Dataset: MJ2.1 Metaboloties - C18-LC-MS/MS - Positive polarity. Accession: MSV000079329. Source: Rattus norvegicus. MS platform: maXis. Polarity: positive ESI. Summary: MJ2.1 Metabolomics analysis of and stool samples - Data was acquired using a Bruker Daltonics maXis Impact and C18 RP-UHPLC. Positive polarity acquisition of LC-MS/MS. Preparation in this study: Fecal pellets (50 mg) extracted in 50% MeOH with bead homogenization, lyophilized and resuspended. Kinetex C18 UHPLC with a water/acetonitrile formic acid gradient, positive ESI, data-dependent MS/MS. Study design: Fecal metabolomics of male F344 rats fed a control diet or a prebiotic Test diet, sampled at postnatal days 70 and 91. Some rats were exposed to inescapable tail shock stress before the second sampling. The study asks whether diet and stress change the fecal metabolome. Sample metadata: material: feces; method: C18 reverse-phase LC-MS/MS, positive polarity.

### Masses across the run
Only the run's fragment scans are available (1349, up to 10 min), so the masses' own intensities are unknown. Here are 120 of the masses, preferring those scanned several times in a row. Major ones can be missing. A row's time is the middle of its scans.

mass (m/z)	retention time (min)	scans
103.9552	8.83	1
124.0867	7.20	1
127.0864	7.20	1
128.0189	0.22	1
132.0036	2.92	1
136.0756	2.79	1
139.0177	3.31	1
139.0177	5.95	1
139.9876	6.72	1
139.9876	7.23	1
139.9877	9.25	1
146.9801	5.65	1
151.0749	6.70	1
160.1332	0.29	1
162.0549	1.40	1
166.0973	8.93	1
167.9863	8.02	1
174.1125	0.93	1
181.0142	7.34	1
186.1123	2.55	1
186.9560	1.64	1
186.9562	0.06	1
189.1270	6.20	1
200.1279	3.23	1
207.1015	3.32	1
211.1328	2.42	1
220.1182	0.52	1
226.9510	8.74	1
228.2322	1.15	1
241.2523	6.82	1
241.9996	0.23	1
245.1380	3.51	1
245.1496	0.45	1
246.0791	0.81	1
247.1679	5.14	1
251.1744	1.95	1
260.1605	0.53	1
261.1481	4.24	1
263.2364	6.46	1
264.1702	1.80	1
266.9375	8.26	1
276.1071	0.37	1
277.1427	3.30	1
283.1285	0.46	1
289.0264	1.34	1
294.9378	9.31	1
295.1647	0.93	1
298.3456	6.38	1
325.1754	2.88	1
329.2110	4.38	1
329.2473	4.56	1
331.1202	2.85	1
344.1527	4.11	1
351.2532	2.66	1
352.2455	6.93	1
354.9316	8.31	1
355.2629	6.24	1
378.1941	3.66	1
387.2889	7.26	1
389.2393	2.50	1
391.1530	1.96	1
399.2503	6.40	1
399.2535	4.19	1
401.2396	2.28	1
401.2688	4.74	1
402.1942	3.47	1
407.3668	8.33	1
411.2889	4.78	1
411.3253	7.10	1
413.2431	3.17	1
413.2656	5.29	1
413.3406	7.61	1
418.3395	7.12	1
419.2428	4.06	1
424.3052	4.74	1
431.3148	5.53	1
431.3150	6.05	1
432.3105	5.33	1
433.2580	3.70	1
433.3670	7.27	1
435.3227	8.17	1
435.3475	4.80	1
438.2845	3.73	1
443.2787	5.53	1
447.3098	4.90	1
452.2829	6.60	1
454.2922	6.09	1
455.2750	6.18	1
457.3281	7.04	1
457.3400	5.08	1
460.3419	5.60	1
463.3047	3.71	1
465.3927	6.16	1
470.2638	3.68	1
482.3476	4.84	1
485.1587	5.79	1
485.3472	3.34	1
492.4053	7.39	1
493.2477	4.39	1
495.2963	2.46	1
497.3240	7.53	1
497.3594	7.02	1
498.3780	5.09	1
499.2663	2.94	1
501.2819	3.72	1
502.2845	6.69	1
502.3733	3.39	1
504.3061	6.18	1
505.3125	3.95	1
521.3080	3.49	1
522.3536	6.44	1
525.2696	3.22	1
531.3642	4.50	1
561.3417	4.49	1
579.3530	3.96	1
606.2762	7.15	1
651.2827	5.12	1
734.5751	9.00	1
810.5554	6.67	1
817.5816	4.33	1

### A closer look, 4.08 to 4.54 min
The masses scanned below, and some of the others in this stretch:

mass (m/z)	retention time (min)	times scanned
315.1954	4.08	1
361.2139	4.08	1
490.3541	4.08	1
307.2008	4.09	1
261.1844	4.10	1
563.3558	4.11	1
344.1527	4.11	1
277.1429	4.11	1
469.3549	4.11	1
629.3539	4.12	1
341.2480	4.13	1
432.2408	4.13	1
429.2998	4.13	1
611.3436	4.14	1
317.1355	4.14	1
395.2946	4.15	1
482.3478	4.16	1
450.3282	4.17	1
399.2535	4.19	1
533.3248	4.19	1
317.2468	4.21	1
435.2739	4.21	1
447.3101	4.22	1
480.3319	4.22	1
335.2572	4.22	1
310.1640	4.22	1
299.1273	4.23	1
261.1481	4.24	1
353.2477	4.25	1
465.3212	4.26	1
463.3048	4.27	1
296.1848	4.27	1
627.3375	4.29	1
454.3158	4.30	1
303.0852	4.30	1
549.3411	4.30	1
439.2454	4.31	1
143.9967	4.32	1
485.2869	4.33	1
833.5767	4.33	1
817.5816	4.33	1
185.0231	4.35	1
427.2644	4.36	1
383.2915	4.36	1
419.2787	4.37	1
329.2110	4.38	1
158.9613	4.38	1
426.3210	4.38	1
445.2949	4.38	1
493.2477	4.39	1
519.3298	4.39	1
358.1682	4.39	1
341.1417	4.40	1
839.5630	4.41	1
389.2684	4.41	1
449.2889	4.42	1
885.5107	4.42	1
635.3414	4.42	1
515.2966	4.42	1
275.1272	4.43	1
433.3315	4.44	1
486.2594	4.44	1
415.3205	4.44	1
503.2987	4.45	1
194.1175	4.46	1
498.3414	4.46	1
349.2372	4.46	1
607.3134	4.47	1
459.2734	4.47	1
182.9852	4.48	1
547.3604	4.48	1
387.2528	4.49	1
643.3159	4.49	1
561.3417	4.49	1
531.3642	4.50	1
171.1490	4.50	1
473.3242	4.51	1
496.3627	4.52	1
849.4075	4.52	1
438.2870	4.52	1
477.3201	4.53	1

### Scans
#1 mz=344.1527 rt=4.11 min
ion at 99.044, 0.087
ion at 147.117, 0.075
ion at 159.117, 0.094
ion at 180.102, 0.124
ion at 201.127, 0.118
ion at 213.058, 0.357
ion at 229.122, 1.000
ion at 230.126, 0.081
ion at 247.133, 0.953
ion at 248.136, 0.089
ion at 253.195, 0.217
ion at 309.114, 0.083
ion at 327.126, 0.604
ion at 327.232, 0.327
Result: Likely formula C16H22O5S ([M+NH4]+, ion C16H26NO5S+). (p = 0.96).
Fragment ions: 99.044 C5H7O2+; 147.117 C11H15+; 159.117 C12H15+; 180.102 C10H14NO2+; 201.127 C14H17O+; 213.058 C10H13O3S+; 229.122 C15H17O2+; 247.133 C15H19O3+; 309.114 C16H21O4S+ (loss of H2O + NH3); 327.126 C16H23O5S+ (loss of NH3)

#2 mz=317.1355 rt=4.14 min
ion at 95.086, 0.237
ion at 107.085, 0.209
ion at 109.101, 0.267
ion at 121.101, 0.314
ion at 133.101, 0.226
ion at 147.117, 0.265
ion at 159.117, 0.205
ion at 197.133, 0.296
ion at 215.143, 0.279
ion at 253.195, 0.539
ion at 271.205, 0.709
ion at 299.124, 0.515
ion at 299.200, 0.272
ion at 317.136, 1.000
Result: Likely formula C16H22O5 ([M+Na]+, ion C16H22NaO5+). (p = 0.77).
Fragment ions: 95.086 C7H11+; 107.085 C8H11+; 109.101 C8H13+; 121.101 C9H13+; 133.101 C10H13+; 147.117 C11H15+; 159.117 C12H15+; 197.133 C15H17+; 215.143 C15H19O+; 317.136 C16H22NaO5+ (precursor)

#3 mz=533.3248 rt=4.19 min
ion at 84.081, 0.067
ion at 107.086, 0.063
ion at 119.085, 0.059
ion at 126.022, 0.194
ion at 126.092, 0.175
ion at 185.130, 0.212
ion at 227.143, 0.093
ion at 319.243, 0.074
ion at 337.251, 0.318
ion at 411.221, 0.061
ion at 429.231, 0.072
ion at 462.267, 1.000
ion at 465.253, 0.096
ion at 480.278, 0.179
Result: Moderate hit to Taurocholic acid, CC(CCC(O)=NCCS(=O)(=O)O)C1CCC2C3C(O)CC4CC(O)CCC4(C)C3CC(O)C12C; C26H45NO7S as [M+NH4]+. The formula is firmer than the structure.
Fragment ions: 126.022 C2H8NO3S+; 227.143 C16H19O+; 462.267 C26H40NO4S+; 480.278 C26H42NO5S+ (loss of 2 H2O + NH3)

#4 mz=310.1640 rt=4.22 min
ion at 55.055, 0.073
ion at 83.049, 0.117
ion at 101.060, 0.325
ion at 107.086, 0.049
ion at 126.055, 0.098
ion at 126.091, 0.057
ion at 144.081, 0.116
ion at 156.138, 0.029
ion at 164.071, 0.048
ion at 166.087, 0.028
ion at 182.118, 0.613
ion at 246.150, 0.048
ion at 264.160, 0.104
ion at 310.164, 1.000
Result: Precursor ion composition C16H24NO5+; no structure assigned.
Fragment ions: 55.055 C4H7+; 83.049 C5H7O+; 101.060 C5H9O2+; 107.086 C8H11+; 126.055 C6H8NO2+; 126.091 C7H12NO+; 144.081 C10H10N+; 156.138 C9H18NO+; 164.071 C9H10NO2+; 166.087 C9H12NO2+; 182.118 C10H16NO2+; 246.150 C15H20NO2+ (loss of CH2O2 + H2O); 264.160 C15H22NO3+ (loss of CH2O2); 310.164 C16H24NO5+ (precursor)

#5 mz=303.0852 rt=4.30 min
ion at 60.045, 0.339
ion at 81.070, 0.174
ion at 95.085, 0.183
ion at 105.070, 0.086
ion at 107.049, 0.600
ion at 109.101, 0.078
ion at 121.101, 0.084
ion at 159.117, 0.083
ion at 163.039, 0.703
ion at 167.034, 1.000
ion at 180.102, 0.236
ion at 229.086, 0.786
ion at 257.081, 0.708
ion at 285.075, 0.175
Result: Composition C16H15O6+; not identified further. (p = 1.00).
Fragment ions: 81.070 C6H9+; 105.070 C8H9+; 107.049 C7H7O+; 163.039 C9H7O3+; 167.034 C8H7O4+; 229.086 C14H13O3+ (loss of C2H2O3); 257.081 C15H13O4+ (loss of CH2O2); 285.075 C16H13O5+ (loss of H2O)

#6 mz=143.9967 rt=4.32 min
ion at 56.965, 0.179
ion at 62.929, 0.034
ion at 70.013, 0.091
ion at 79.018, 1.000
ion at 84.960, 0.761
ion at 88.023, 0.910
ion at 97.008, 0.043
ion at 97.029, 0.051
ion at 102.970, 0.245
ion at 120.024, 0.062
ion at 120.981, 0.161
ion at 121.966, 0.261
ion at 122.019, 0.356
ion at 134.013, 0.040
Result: Low-mass fragments fit 97.029 C5H5O2+, 79.018 C5H3O+. No confident formula. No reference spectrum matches.

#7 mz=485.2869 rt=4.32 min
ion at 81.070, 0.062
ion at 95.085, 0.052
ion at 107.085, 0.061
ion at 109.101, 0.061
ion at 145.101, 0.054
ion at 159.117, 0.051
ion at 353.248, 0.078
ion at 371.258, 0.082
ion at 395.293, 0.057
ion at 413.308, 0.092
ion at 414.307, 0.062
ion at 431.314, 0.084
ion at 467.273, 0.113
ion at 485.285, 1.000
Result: Best ion formula, uncertain: C27H42NaO6+. A better scan would help confirm this. (p = 0.79).
Fragment ions: 81.070 C6H9+; 95.085 C7H11+; 107.085 C8H11+; 109.101 C8H13+; 145.101 C11H13+; 159.117 C12H15+; 353.248 C24H33O2+; 371.258 C24H35O3+; 485.285 C27H42NaO6+ (precursor)

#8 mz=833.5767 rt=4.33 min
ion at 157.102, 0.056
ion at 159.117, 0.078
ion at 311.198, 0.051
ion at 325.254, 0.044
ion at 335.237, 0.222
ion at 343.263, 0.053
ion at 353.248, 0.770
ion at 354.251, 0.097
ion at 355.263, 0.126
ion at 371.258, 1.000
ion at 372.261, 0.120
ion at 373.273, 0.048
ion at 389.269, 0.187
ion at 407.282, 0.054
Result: Low-mass fragments fit 159.117 C12H15+, 157.102 C12H13+. No confident formula. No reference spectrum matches.

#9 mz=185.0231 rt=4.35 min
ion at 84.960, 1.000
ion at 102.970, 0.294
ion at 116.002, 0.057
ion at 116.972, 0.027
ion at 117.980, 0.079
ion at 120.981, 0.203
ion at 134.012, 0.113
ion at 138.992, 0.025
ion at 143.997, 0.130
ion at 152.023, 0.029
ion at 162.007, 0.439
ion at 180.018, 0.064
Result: Probably not a sample metabolite as such: calcium adduct ion, CaC5H9N2O3+. (p = 0.93)

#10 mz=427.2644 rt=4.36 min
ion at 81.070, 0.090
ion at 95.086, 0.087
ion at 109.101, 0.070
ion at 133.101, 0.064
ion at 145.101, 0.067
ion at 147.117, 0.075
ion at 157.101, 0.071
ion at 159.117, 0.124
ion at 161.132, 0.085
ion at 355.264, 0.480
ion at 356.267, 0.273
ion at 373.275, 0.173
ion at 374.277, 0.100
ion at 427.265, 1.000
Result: Low-mass fragments fit 161.132 C12H17+, 159.117 C12H15+, 157.101 C12H13+, 147.117 C11H15+, 145.101 C11H13+, 133.101 C10H13+, 109.101 C8H13+, 95.086 C7H11+, 81.070 C6H9+. No confident formula. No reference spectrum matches.

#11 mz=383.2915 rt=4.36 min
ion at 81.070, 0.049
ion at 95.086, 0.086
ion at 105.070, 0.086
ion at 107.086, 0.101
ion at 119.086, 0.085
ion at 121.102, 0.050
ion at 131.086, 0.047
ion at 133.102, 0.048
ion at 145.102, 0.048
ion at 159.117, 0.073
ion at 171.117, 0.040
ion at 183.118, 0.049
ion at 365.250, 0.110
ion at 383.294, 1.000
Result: Low-mass fragments fit 171.117 C13H15+, 159.117 C12H15+, 145.102 C11H13+, 133.102 C10H13+, 131.086 C10H11+, 121.102 C9H13+, 119.086 C9H11+, 107.086 C8H11+, 105.070 C8H9+, 95.086 C7H11+, 81.070 C6H9+. No confident formula. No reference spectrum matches.

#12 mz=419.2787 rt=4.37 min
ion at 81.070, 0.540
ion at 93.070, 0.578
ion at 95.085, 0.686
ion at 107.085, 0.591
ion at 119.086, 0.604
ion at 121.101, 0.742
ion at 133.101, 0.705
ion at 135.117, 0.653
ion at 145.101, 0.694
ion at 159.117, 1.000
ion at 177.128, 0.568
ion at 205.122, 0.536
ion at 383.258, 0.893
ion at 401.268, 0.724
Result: Composition C25H39O5+; not identified further. (p = 0.99).
Fragment ions: 81.070 C6H9+; 93.070 C7H9+; 95.085 C7H11+; 107.085 C8H11+; 119.086 C9H11+; 121.101 C9H13+; 133.101 C10H13+; 135.117 C10H15+; 145.101 C11H13+; 159.117 C12H15+; 177.128 C12H17O+; 205.122 C13H17O2+; 383.258 C25H35O3+ (loss of 2 H2O); 401.268 C25H37O4+ (loss of H2O)

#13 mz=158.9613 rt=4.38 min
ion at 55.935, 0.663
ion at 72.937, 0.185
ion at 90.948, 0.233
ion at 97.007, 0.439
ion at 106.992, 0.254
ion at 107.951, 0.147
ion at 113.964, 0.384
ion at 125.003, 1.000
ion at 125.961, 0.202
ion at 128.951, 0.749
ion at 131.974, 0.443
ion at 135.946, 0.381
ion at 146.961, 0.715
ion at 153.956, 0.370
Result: Likely salt cluster ion. (p = 0.80)

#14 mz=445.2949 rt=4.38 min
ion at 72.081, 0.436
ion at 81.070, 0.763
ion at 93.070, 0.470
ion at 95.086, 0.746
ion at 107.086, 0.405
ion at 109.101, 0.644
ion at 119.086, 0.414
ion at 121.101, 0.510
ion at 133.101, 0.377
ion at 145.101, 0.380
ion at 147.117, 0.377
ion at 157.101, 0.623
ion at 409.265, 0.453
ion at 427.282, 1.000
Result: Composition C27H41O5+; not identified further. (p = 0.99).
Fragment ions: 81.070 C6H9+; 93.070 C7H9+; 95.086 C7H11+; 107.086 C8H11+; 109.101 C8H13+; 119.086 C9H11+; 121.101 C9H13+; 133.101 C10H13+; 145.101 C11H13+; 147.117 C11H15+; 157.101 C12H13+

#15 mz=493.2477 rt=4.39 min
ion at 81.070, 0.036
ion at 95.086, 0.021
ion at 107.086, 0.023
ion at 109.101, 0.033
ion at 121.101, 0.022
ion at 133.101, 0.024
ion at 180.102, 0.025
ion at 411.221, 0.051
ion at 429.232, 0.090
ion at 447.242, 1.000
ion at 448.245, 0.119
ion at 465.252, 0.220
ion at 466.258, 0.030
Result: Best formula C32H32N2O3 as [M+H]+; not identified further.
Fragment ions: 429.232 C31H29N2+ (loss of CH2O2 + H2O); 447.242 C31H31N2O+ (loss of CH2O2); 465.252 C31H33N2O2+ (loss of CO)

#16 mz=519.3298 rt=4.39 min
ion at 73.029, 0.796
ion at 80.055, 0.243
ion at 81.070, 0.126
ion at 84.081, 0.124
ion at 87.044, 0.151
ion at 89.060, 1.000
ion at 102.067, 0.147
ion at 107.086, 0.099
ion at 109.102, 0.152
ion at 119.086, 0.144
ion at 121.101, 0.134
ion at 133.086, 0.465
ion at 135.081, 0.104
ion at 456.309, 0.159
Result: Low-mass fragments fit 135.081 C9H11O+, 133.086 C6H13O3+, 121.101 C9H13+, 119.086 C9H11+, 109.102 C8H13+, 107.086 C8H11+, 89.060 C4H9O2+, 87.044 C4H7O2+, 84.081 C5H10N+, 81.070 C6H9+, 73.029 C3H5O2+. Possible markers: 133.086 (polyethylene glycol unit), 89.060 (polyethylene glycol unit). No confident formula. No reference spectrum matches.

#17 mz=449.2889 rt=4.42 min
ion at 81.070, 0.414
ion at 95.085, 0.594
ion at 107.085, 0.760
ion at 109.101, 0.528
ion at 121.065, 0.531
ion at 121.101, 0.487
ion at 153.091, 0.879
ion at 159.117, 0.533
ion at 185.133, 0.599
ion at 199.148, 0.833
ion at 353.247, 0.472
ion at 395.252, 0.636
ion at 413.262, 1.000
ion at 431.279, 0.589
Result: Composition C26H41O6+; not identified further. (p = 1.00).
Fragment ions: 81.070 C6H9+; 95.085 C7H11+; 107.085 C8H11+; 109.101 C8H13+; 121.065 C8H9O+; 121.101 C9H13+; 153.091 C9H13O2+; 159.117 C12H15+; 185.133 C14H17+; 199.148 C15H19+; 353.247 C24H33O2+; 431.279 C26H39O5+ (loss of H2O)

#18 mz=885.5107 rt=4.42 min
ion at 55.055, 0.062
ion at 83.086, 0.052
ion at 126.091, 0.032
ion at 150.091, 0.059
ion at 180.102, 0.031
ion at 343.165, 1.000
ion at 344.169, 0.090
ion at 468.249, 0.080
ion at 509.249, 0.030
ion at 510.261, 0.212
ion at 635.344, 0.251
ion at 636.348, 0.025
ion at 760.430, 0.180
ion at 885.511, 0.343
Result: Low-mass fragments fit 150.091 C9H12NO+, 83.086 C6H11+, 55.055 C4H7+. No confident formula. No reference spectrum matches.

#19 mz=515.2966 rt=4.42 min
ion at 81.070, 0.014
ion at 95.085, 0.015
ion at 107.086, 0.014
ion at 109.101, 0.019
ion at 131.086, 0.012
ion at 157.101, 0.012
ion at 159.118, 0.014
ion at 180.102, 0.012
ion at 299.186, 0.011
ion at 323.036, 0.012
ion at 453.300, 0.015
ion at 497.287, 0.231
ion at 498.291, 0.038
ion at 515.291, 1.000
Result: Losses from the precursor: H2O to 497.287. Tentative formulas, best first: C25H43N2O9+ 0.69. If right, neutral C25H42N2O9, [M+H]+. Under C25H43N2O9+: fragments: 497.287 C25H41N2O8+, 299.186 C16H27O5+, 180.102 C10H14NO2+, 157.101 C12H13+, 131.086 C10H11+, 109.101 C8H13+, 107.086 C8H11+, 95.085 C7H11+, 81.070 C6H9+. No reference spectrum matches.

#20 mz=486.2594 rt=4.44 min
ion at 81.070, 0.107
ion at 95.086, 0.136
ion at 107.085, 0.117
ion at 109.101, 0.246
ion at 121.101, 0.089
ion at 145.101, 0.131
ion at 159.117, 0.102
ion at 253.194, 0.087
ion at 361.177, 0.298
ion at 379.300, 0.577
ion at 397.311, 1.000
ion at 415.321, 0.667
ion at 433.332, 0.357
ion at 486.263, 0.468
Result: Low-mass fragments fit 159.117 C12H15+, 145.101 C11H13+, 121.101 C9H13+, 109.101 C8H13+, 107.085 C8H11+, 95.086 C7H11+, 81.070 C6H9+. No confident formula. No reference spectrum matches.

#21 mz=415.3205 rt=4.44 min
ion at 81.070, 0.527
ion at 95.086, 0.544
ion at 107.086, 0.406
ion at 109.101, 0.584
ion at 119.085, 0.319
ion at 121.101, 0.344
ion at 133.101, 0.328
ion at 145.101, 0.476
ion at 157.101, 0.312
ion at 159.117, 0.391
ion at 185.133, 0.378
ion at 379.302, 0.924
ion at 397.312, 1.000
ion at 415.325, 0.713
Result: Low-mass fragments fit 159.117 C12H15+, 157.101 C12H13+, 145.101 C11H13+, 133.101 C10H13+, 121.101 C9H13+, 119.085 C9H11+, 109.101 C8H13+, 107.086 C8H11+, 95.086 C7H11+, 81.070 C6H9+. No confident formula. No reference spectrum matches.

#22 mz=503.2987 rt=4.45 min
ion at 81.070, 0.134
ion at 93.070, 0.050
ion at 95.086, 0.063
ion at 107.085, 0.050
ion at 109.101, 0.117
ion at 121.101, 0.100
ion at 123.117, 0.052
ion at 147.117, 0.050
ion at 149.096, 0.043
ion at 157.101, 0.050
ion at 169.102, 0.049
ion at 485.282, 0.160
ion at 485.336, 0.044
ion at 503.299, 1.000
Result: Low-mass fragments fit 169.102 C13H13+, 157.101 C12H13+, 149.096 C10H13O+, 147.117 C11H15+, 123.117 C9H15+, 121.101 C9H13+, 109.101 C8H13+, 107.085 C8H11+, 95.086 C7H11+, 93.070 C7H9+, 81.070 C6H9+. No confident formula. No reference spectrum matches.

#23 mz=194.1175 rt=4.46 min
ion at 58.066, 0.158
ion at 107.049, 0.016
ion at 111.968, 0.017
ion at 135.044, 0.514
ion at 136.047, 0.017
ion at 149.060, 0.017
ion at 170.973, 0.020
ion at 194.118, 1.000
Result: Tentatively (4-carboxyphenyl)methyl-trimethylazanium, C[N+](C)(C)Cc1ccc(C(=O)O)cc1 (C11H16NO2, [M]+). (p = 0.58).
Candidates for C11H16NO2 [M]+, with the chance of each: 0.58 (4-carboxyphenyl)methyl-trimethylazanium, C[N+](C)(C)Cc1ccc(C(=O)O)cc1; 0.06 (3-carboxyphenyl)methyl-trimethylazanium, C[N+](C)(C)Cc1cccc(C(=O)O)c1; 0.36 other
Fragment ions: 58.066 C3H8N+; 135.044 C8H7O2+ (loss of C3H9N); 194.118 C11H16NO2+ (precursor)

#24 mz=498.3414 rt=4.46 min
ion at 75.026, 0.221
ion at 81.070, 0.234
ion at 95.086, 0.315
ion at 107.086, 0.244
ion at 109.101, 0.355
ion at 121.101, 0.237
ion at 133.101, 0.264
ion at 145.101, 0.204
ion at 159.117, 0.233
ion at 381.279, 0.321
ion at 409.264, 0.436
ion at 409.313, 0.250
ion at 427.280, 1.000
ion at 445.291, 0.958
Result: Best ion formula, uncertain: C27H48NO7+. A better scan would help confirm this. (p = 0.87).
Candidates for C27H44O7 [M+NH4]+, with the chance of each: 0.23 Ecdysterone, CC(C)(O)CCC(O)C(C)(O)C1CCC2(O)C3=CC(=O)C4CC(O)C(O)CC4(C)C3CCC12C; 0.77 other
Fragment ions: 81.070 C6H9+; 95.086 C7H11+; 107.086 C8H11+; 109.101 C8H13+; 121.101 C9H13+; 133.101 C10H13+; 145.101 C11H13+; 159.117 C12H15+; 381.279 C26H37O2+

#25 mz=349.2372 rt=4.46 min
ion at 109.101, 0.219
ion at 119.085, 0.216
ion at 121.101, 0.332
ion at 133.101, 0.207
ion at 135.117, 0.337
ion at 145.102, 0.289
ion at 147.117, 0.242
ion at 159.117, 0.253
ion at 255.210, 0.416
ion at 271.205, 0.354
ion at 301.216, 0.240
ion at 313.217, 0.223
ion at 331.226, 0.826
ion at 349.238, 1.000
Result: Composition C21H33O4+; not identified further. A better scan would help confirm this. (p = 0.98).
Fragment ions: 109.101 C8H13+; 119.085 C9H11+; 121.101 C9H13+; 133.101 C10H13+; 135.117 C10H15+; 145.102 C11H13+; 147.117 C11H15+; 159.117 C12H15+; 255.210 C19H27+ (loss of C2H6O4); 271.205 C19H27O+ (loss of C2H6O3); 301.216 C20H29O2+ (loss of CH4O2); 313.217 C21H29O2+ (loss of 2 H2O); 331.226 C21H31O3+ (loss of H2O); 349.238 C21H33O4+ (precursor)

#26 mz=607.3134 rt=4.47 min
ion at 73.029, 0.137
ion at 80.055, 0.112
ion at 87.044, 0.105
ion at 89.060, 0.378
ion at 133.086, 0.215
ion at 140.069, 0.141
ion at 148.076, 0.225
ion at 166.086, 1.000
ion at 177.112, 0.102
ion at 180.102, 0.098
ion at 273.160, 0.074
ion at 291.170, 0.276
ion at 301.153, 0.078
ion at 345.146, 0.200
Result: Likely formula C33H42N4O7 ([M+H]+, ion C33H43N4O7+). (p = 0.89).
Fragment ions: 73.029 C3H5O2+; 87.044 C4H7O2+; 140.069 C5H8N4O+•; 148.076 C9H10NO+; 166.086 C9H12NO2+; 180.102 C10H14NO2+; 273.160 C16H21N2O2+; 291.170 C16H23N2O3+; 301.153 C17H21N2O3+; 345.146 C18H21N2O5+

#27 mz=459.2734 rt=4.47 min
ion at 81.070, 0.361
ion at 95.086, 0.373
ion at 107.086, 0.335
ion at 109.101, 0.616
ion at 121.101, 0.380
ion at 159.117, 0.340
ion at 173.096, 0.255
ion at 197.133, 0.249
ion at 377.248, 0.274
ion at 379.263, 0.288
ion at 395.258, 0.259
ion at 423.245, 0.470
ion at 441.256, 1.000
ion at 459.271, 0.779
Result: Composition C27H39O6+; not identified further. (p = 0.98).
Fragment ions: 81.070 C6H9+; 95.086 C7H11+; 107.086 C8H11+; 109.101 C8H13+; 121.101 C9H13+; 159.117 C12H15+; 173.096 C12H13O+; 197.133 C15H17+; 377.248 C26H33O2+; 379.263 C26H35O2+ (loss of CH4O4); 395.258 C26H35O3+ (loss of CH2O2 + H2O); 459.271 C27H39O6+ (precursor)

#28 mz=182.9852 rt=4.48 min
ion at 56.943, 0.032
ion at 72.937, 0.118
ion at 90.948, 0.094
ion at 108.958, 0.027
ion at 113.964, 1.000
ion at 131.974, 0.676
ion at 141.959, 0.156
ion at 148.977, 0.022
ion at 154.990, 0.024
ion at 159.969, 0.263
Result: Likely inorganic or metal-containing ion. (p = 0.80)

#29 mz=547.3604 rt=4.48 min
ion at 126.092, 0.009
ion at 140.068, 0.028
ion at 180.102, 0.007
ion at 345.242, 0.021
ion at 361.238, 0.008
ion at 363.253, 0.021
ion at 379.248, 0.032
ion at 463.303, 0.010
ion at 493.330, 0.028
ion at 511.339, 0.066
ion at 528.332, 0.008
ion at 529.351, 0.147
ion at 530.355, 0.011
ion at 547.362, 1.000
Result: Likely formula C30H52O7 ([M+Na]+, ion C30H52NaO7+). (p = 0.78).
Fragment ions: 345.242 C22H33O3+; 361.238 C22H33O4+; 363.253 C22H35O4+; 379.248 C22H35O5+; 529.351 C30H50NaO6+ (loss of H2O); 547.362 C30H52NaO7+ (precursor)

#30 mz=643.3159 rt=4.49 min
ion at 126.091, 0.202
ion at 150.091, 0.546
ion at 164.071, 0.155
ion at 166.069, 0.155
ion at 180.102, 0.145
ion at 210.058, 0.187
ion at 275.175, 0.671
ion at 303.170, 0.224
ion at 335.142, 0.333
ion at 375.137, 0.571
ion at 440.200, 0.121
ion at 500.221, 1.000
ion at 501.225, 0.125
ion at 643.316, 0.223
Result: Likely formula C33H46N4O7S ([M+H]+, ion C33H47N4O7S+). (p = 0.77).
Fragment ions: 126.091 C7H12NO+; 150.091 C9H12NO+; 164.071 C9H10NO2+; 166.069 C9H12NS+; 180.102 C10H14NO2+; 210.058 C10H12NO2S+; 275.175 C16H23N2O2+; 303.170 C17H23N2O3+; 375.137 C19H23N2O4S+; 440.200 C24H30N3O3S+; 500.221 C26H34N3O5S+; 643.316 C33H47N4O7S+ (precursor)

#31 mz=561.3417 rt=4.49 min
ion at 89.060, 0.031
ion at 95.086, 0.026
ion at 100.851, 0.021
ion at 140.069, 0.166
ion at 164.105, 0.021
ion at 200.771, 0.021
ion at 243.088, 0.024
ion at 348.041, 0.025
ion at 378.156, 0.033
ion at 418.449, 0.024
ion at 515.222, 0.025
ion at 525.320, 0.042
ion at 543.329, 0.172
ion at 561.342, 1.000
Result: Best ion formula, uncertain: C32H49O8+.

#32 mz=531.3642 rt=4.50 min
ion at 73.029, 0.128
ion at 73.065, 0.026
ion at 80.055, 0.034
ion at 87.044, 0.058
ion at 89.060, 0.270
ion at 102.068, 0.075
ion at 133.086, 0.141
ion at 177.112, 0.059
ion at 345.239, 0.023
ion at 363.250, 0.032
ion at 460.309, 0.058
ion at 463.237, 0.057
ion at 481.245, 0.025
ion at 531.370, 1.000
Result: Low-mass fragments fit 133.086 C6H13O3+, 89.060 C4H9O2+, 87.044 C4H7O2+, 73.065 C4H9O+, 73.029 C3H5O2+. Possible markers: 133.086 (polyethylene glycol unit), 89.060 (polyethylene glycol unit). Tentative formulas, best first: C27H51N2O8+ 0.21. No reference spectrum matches.

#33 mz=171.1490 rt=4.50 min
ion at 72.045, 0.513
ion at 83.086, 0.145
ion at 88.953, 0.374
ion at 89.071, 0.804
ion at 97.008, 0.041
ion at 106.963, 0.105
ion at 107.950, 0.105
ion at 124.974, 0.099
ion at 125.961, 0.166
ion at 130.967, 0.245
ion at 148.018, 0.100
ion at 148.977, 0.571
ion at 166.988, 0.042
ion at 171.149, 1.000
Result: Composition C9H19N2O+; not identified further.

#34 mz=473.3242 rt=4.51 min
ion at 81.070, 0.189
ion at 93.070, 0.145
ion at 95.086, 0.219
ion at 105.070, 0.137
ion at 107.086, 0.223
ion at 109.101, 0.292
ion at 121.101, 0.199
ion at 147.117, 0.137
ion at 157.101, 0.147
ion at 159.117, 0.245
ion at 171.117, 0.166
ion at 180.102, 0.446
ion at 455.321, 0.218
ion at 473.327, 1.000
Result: Best ion formula, uncertain: C29H45O5+. A better scan would help confirm this. (p = 0.78).
Candidates for C29H44O5 [M+H]+, with the chance of each: 0.21 Camphoratin B, C=C(CCC(C)C1CCC2C3=C(C(=O)CC21C)C1(C)CCC(O)C(C)C1CC3O)C(C)C(=O)O; 0.79 other
Fragment ions: 81.070 C6H9+; 93.070 C7H9+; 95.086 C7H11+; 105.070 C8H9+; 107.086 C8H11+; 109.101 C8H13+; 121.101 C9H13+; 147.117 C11H15+; 157.101 C12H13+; 159.117 C12H15+; 171.117 C13H15+; 473.327 C29H45O5+ (precursor)

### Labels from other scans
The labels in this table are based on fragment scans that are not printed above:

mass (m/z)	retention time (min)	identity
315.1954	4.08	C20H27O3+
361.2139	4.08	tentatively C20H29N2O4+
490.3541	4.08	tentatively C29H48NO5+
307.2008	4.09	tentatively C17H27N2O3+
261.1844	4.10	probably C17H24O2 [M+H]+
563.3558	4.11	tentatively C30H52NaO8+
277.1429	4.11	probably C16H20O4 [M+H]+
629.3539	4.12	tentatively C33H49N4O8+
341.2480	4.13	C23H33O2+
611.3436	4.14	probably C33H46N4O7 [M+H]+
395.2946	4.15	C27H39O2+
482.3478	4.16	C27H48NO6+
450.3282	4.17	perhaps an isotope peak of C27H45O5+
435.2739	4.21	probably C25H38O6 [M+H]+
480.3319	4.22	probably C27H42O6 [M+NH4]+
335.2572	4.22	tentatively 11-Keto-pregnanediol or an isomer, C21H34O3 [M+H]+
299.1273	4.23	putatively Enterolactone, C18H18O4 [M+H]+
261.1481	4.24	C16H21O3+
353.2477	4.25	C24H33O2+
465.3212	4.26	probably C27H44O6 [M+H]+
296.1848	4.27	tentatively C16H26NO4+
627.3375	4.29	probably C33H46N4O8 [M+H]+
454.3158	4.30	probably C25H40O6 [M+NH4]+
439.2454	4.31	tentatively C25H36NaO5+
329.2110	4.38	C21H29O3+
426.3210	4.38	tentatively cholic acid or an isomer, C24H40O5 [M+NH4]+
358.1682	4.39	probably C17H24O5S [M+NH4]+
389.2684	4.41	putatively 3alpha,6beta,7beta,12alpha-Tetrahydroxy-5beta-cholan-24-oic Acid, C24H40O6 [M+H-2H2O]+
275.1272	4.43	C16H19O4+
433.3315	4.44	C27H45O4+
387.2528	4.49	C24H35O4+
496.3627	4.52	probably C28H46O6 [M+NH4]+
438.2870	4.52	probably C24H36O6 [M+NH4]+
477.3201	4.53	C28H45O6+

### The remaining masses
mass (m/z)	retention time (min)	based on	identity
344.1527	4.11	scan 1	probably C16H22O5S [M+NH4]+
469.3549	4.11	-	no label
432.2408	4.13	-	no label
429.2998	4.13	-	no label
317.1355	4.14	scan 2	probably C16H22O5 [M+Na]+
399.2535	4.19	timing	probably [M+H-2H2O]+ of the molecule that gives 435.2739 (C25H38O6)
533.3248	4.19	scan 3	tentatively Taurocholic acid or an isomer, C26H45NO7S [M+NH4]+
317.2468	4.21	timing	probably [M+H-H2O]+ of the molecule that gives 335.2572 (tentatively 11-Keto-pregnanediol or an isomer)
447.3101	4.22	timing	probably [M+H-H2O]+ of the molecule that gives 465.3212 (C27H44O6)
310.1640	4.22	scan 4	C16H24NO5+
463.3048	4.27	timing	probably [M+H]+ of the molecule that gives 480.3319 (C27H42O6)
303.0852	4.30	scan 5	C16H15O6+
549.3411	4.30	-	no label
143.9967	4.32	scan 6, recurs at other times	no label (perhaps background, or a peak's tail)
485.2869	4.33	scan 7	tentatively C27H42NaO6+
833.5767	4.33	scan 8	no label
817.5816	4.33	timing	probably [2M+H]+ of the molecule that gives 426.3210 (tentatively cholic acid or an isomer)
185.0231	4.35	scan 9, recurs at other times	probably a calcium adduct ion (perhaps background, or a peak's tail)
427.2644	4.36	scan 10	no label
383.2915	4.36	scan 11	no label
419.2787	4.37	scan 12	C25H39O5+
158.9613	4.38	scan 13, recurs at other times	probably a salt cluster ion (perhaps background, or a peak's tail)
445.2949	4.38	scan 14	C27H41O5+
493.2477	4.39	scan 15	probably C32H32N2O3 [M+H]+
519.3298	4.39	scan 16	no label
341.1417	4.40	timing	probably [M+H]+ of the molecule that gives 358.1682 (C17H24O5S)
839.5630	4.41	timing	probably [2M+Na]+ of the molecule that gives 426.3210 (tentatively cholic acid or an isomer)
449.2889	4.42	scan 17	C26H41O6+
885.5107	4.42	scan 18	no label
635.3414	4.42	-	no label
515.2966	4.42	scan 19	no label
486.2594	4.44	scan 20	no label
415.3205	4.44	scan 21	no label
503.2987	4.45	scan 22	no label
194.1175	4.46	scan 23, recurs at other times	tentatively (4-carboxyphenyl)methyl-trimethylazanium, C11H16NO2 [M]+, usually a lab contaminant (perhaps background, or a peak's tail)
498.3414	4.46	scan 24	tentatively C27H48NO7+
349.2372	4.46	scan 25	probably C21H33O4+
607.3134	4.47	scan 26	probably C33H42N4O7 [M+H]+
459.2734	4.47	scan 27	C27H39O6+
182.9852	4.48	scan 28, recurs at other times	probably an inorganic or metal-containing ion (perhaps background, or a peak's tail)
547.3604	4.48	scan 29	probably C30H52O7 [M+Na]+
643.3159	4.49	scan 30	probably C33H46N4O7S [M+H]+
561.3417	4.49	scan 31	tentatively C32H49O8+
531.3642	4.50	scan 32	no label
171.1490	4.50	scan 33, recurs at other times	probably C9H19N2O+ (perhaps background, or a peak's tail)
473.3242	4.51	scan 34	tentatively C29H45O5+
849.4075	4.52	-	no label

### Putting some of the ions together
- At 4.21 min, 2 masses probably come from one molecule, C25H38O6: 435.2739 [M+H]+ and 399.2535 [M+H-2H2O]+.
- At 4.22 min, 2 masses probably come from one molecule, C27H42O6: 480.3319 [M+NH4]+ and 463.3048 [M+H]+.
- At 4.22 min, 2 masses probably come from one molecule, tentatively 11-Keto-pregnanediol or an isomer (C21H34O3): 335.2572 [M+H]+ and 317.2468 [M+H-H2O]+.
- At 4.26 min, 2 masses probably come from one molecule, C27H44O6: 465.3212 [M+H]+ and 447.3101 [M+H-H2O]+.
- At 4.38 min, 3 masses probably come from one molecule, tentatively cholic acid or an isomer (C24H40O5): 426.3210 [M+NH4]+, 817.5816 [2M+H]+ and 839.5630 [2M+Na]+.
- At 4.39 min, 2 masses probably come from one molecule, C17H24O5S: 358.1682 [M+NH4]+ and 341.1417 [M+H]+.